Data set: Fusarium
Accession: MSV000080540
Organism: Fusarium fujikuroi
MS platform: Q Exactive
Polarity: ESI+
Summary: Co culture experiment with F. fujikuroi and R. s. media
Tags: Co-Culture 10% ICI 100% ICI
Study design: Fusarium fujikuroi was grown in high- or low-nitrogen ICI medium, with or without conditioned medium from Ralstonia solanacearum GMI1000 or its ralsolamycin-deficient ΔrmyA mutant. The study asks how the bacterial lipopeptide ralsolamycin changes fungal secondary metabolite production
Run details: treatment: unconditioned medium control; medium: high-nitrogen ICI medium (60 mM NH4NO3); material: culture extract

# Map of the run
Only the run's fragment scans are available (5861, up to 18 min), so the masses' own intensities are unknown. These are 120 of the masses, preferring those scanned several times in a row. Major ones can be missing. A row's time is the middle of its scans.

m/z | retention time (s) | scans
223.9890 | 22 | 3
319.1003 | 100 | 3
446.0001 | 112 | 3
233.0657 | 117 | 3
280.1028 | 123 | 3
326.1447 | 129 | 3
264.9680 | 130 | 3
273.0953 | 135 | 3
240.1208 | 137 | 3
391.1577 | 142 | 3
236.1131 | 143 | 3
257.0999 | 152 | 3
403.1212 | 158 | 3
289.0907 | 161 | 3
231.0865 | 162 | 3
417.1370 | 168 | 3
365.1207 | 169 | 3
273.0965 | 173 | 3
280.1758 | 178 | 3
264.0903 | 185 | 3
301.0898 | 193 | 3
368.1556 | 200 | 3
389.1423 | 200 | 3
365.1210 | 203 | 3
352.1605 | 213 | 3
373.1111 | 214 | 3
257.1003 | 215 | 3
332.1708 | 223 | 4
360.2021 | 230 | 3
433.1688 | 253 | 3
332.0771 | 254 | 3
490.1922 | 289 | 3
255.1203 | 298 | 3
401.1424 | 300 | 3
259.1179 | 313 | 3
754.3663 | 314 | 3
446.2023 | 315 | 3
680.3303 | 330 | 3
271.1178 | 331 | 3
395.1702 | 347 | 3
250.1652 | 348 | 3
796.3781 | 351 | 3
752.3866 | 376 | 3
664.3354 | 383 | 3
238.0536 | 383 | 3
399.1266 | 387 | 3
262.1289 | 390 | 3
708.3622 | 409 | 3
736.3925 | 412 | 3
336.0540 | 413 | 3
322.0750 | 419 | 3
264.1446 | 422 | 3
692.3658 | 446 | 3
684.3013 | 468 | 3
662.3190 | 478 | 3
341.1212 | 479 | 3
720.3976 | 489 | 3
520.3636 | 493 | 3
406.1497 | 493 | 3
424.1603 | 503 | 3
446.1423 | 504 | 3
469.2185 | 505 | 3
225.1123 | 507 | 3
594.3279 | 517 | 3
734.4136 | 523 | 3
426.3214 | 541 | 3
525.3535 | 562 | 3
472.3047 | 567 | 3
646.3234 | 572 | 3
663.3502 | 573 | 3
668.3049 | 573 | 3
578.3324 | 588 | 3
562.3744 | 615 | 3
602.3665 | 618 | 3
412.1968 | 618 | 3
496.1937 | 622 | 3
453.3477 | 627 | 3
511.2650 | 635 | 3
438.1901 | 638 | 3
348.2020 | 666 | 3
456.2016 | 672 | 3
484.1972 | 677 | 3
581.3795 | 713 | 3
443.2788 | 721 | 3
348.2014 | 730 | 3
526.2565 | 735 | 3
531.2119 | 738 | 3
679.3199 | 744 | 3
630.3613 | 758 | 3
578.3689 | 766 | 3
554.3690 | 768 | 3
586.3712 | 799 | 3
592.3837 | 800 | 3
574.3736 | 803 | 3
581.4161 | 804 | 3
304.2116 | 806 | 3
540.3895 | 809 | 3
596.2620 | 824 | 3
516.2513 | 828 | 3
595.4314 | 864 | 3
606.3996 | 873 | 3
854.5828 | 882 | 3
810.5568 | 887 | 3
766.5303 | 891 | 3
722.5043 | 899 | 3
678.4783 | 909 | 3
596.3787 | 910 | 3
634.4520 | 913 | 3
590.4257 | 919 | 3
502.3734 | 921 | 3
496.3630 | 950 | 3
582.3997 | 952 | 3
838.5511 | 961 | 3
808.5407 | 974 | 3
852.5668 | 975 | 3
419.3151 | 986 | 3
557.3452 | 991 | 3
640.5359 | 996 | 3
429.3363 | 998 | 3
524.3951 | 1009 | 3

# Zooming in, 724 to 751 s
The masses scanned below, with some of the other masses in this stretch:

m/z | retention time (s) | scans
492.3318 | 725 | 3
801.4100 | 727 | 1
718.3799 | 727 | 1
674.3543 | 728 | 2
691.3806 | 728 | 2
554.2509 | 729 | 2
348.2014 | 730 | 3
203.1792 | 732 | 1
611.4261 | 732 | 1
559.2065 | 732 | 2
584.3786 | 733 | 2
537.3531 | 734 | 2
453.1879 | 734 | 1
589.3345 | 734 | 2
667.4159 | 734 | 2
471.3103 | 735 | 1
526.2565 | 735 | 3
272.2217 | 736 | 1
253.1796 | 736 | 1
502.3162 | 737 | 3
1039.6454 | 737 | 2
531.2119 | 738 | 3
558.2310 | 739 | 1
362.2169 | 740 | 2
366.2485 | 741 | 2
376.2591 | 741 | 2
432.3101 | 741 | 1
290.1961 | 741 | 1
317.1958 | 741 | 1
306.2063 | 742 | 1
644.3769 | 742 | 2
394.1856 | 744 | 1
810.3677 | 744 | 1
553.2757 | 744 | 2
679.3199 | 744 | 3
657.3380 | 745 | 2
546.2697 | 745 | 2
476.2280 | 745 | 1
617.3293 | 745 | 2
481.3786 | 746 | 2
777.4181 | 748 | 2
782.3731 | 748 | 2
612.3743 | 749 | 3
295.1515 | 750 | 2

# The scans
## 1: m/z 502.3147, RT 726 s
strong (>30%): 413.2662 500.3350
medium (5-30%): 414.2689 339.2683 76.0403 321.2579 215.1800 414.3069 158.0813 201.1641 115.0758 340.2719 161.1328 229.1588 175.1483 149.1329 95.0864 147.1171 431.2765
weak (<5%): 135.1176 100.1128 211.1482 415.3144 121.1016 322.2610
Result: Ion formula probably C29H44NO6+. The call may need more than this one scan.

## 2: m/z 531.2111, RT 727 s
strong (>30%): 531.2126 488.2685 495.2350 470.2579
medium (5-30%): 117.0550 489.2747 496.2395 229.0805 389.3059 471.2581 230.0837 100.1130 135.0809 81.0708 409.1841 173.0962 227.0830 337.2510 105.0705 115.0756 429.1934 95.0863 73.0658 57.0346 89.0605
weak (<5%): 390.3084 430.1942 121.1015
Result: Composition C27H37ClNaO7+; not identified further. This ion alone may not settle the call.

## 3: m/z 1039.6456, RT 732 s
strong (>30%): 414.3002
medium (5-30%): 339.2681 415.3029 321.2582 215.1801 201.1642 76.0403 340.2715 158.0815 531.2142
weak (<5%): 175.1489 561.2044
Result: Ion C58H91N2O14+, likely [2M+H]+ of C29H45NO7; structure open. This ion alone may not settle the call. Estimated probability 0.81.

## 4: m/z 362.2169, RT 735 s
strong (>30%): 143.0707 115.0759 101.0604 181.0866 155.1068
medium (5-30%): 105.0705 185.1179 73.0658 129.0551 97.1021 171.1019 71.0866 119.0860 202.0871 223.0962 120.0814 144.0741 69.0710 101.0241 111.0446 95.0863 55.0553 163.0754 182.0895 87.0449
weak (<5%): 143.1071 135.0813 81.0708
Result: Peaks explained: 115.0759 C6H11O2+, 101.0604 C5H9O2+. Ion C17H32NO7+, likely [M+NH4]+ of C17H28O7; structure open. Estimated probability 0.90.

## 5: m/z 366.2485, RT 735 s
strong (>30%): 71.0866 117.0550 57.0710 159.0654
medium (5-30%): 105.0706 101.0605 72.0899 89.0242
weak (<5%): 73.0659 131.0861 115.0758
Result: Fragment formulas: 117.0550 C5H9O3+, 71.0866 C5H11+. Ion C17H36NO7+, likely [M+NH4]+ of C17H32O7; structure open. Estimated probability 0.91.

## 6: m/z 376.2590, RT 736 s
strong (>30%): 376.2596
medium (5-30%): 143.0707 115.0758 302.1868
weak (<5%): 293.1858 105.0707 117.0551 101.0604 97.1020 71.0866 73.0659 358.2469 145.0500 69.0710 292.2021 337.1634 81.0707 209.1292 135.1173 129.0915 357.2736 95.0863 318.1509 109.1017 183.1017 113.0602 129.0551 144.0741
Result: Fragment formulas: 302.1868 C17H24N3O2+, 115.0758 C6H11O2+. Ion formula probably C21H34N3O3+. Estimated probability 0.90.

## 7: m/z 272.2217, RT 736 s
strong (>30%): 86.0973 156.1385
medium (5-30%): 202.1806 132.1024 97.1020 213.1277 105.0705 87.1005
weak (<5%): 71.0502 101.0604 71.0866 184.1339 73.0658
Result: Assigned ions: 202.1806 C11H24NO2+, 156.1385 C9H18NO+, 86.0973 C5H12N+. Ion C15H30NO3+, likely [M+H]+ of C15H29NO3; structure open. Estimated probability 1.00. Class: Carboxylic acids and derivatives.

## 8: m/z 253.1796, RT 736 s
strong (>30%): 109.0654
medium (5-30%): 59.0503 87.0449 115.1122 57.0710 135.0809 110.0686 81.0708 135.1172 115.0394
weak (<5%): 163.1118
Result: Assigned ions: 109.0654 C7H9O+, 59.0503 C3H7O+. Ion C15H25O3+, likely [M+H]+ of C15H24O3; structure open. Estimated probability 0.96.

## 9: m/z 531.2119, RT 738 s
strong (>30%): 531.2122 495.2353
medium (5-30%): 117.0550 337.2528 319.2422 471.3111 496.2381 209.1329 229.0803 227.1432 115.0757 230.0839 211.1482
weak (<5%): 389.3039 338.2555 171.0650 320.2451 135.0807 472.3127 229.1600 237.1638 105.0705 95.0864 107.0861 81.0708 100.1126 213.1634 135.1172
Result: Ion C27H37ClNaO7+, likely [M+Na]+ of C27H37ClO7; structure open. This ion alone may not settle the call. Estimated probability 0.88.

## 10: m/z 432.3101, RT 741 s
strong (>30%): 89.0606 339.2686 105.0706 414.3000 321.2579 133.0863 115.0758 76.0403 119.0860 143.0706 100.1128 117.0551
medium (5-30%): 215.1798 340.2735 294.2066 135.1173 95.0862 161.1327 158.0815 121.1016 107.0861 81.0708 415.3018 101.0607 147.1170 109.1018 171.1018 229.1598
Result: Assigned ions: 414.3000 C26H40NO3+, 339.2686 C24H35O+, 321.2579 C24H33+, 105.0706 C8H9+. glycodeoxycholic acid, CC(CCC(=O)NCC(=O)O)C1CCC2C3CCC4CC(O)CCC4(C)C3CC(O)C12C or a close isomer (C26H43NO5, [M+H-H2O]+). Estimated probability 0.93. Class: Steroids and steroid derivatives.
Chance of each structure for C26H43NO5 [M+H-H2O]+: glycodeoxycholic acid, CC(CCC(=O)NCC(=O)O)C1CCC2C3CCC4CC(O)CCC4(C)C3CC(O)C12C (0.45); Glycoursodeoxycholic acid, CC(CCC(=O)NCC(=O)O)C1CCC2C3C(O)CC4CC(O)CCC4(C)C3CCC12C (0.07); other (0.48)

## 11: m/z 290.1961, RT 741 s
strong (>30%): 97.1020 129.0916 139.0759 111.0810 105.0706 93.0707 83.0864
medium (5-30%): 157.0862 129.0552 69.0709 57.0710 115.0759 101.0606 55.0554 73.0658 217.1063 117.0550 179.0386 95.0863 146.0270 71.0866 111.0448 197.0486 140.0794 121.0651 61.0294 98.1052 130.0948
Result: Fragment formulas: 139.0759 C8H11O2+, 129.0916 C7H13O2+, 111.0810 C7H11O+, 105.0706 C8H9+, 97.1020 C7H13+, 93.0707 C7H9+. Ion C14H28NO5+, likely [M+NH4]+ of C14H24O5; structure open. Estimated probability 0.98.

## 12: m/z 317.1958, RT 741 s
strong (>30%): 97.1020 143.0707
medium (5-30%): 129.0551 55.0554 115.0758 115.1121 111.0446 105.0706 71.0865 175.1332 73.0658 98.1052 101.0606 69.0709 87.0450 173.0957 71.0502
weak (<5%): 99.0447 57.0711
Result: Peaks explained: 129.0551 C6H9O3+, 97.1020 C7H13+, 55.0554 C4H7+. Ion formula probably C16H29O6+. Estimated probability 0.79.

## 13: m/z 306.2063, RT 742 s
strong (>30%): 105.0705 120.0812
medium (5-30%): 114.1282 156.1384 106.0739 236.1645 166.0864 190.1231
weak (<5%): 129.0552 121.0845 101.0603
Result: Fragment formulas: 120.0812 C8H10N+, 114.1282 C7H16N+, 105.0705 C8H9+. Ion C18H28NO3+, likely [M+H]+ of C18H27NO3; structure open. Estimated probability 0.98.

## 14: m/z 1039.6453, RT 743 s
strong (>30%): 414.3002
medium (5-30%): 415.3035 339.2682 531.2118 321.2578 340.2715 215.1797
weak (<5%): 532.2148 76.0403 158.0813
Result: Ion C58H91N2O14+, likely [2M+H]+ of C29H45NO7; structure open. This ion alone may not settle the call. Estimated probability 0.80.

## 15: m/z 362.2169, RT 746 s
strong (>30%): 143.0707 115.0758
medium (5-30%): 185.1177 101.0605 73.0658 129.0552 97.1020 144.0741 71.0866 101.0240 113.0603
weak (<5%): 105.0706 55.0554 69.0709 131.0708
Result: Assigned ions: 185.1177 C10H17O3+, 115.0758 C6H11O2+. Ion C17H32NO7+, likely [M+NH4]+ of C17H28O7; structure open. Estimated probability 0.94.

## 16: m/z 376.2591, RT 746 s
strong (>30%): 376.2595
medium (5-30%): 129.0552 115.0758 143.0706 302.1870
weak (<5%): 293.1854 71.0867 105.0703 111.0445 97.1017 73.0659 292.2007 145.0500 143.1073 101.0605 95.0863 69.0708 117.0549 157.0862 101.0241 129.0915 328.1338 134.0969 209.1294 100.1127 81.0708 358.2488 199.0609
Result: Fragments: 302.1870 C17H24N3O2+, 293.1854 C16H25N2O3+, 129.0552 C6H9O3+, 115.0758 C6H11O2+, 105.0703 C8H9+, 71.0867 C5H11+. Ion formula probably C21H34N3O3+. Estimated probability 0.77.

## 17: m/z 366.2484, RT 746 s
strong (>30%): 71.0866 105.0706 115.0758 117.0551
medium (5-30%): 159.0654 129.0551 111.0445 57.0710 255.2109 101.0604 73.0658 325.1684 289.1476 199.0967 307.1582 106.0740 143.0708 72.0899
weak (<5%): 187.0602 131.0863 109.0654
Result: Assigned product ions: 117.0551 C5H9O3+, 115.0758 C6H11O2+, 105.0706 C8H9+, 71.0866 C5H11+. Ion C17H36NO7+, likely [M+NH4]+ of C17H32O7; structure open. Estimated probability 0.90.

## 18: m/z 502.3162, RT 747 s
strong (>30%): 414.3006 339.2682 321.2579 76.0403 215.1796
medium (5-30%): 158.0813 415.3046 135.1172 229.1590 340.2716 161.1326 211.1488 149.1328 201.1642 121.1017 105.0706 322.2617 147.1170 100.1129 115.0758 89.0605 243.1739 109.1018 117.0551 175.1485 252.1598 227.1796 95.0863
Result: This mass peaks at the same time as that of scan 3, and together they fit one molecule, C29H45NO7, as [2M+H]+ there and [M+H-H2O]+ here. So this ion is probably C29H44NO6+.

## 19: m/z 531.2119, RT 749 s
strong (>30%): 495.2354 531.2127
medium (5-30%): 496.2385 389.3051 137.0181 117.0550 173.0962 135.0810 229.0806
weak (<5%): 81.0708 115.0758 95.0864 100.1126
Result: Ion C27H37ClNaO7+, likely [M+Na]+ of C27H37ClO7; structure open. Estimated probability 0.88. Class: Benzene and substituted derivatives. This ion alone may not settle the call.

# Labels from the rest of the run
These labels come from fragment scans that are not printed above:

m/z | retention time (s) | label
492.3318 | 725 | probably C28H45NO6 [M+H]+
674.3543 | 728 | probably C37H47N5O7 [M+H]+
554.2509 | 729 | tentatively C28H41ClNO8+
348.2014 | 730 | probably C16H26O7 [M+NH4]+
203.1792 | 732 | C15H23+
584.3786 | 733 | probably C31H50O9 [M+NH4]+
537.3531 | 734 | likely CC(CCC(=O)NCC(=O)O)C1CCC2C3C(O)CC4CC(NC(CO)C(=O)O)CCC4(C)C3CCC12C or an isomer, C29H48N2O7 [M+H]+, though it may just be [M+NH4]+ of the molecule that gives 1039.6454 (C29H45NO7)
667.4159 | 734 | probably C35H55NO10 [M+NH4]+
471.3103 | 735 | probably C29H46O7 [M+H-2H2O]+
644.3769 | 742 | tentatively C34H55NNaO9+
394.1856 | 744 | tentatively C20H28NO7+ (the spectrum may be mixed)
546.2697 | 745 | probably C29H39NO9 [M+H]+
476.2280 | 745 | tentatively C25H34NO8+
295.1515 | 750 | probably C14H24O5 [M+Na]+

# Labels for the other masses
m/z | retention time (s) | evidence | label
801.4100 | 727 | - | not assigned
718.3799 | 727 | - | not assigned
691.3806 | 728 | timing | probably [M+NH4]+ of the molecule that gives 674.3543 (C37H47N5O7)
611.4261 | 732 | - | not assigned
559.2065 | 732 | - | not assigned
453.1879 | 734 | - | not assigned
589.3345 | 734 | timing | probably [M+Na]+ of the molecule that gives 584.3786 (C31H50O9)
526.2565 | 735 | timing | probably [M+NH4]+ of the molecule that gives 531.2119 (C27H37ClO7)
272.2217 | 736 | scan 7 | probably C15H29NO3 [M+H]+
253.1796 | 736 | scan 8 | probably C15H24O3 [M+H]+
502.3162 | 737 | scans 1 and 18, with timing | probably [M+H-H2O]+ of the molecule that gives 1039.6454 (C29H45NO7)
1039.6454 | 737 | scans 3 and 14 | probably C29H45NO7 [2M+H]+
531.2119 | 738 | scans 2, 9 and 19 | probably C27H37ClO7 [M+Na]+
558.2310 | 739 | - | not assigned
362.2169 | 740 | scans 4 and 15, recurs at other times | probably C17H28O7 [M+NH4]+ (perhaps background, or a peak's tail)
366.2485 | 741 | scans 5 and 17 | probably C17H32O7 [M+NH4]+
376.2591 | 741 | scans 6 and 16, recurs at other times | tentatively C21H34N3O3+ (perhaps background, or a peak's tail)
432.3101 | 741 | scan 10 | glycodeoxycholic acid or an isomer, C26H43NO5 [M+H-H2O]+
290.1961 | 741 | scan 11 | probably C14H24O5 [M+NH4]+
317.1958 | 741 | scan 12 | tentatively C16H29O6+
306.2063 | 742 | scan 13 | probably C18H27NO3 [M+H]+
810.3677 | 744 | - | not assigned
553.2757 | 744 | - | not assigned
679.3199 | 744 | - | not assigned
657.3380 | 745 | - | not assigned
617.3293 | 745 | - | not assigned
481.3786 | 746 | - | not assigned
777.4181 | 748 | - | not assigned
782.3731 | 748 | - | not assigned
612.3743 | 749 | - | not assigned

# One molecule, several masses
- At 728 s, 2 masses probably come from one molecule, C37H47N5O7: 674.3543 [M+H]+ and 691.3806 [M+NH4]+.
- At 733 s, 2 masses probably come from one molecule, C31H50O9: 584.3786 [M+NH4]+ and 589.3345 [M+Na]+.
- At 737 s, 2 masses probably come from one molecule, C29H45NO7: 1039.6454 [2M+H]+ and 502.3162 [M+H-H2O]+.
- At 738 s, 2 masses probably come from one molecule, C27H37ClO7: 531.2119 [M+Na]+ and 526.2565 [M+NH4]+.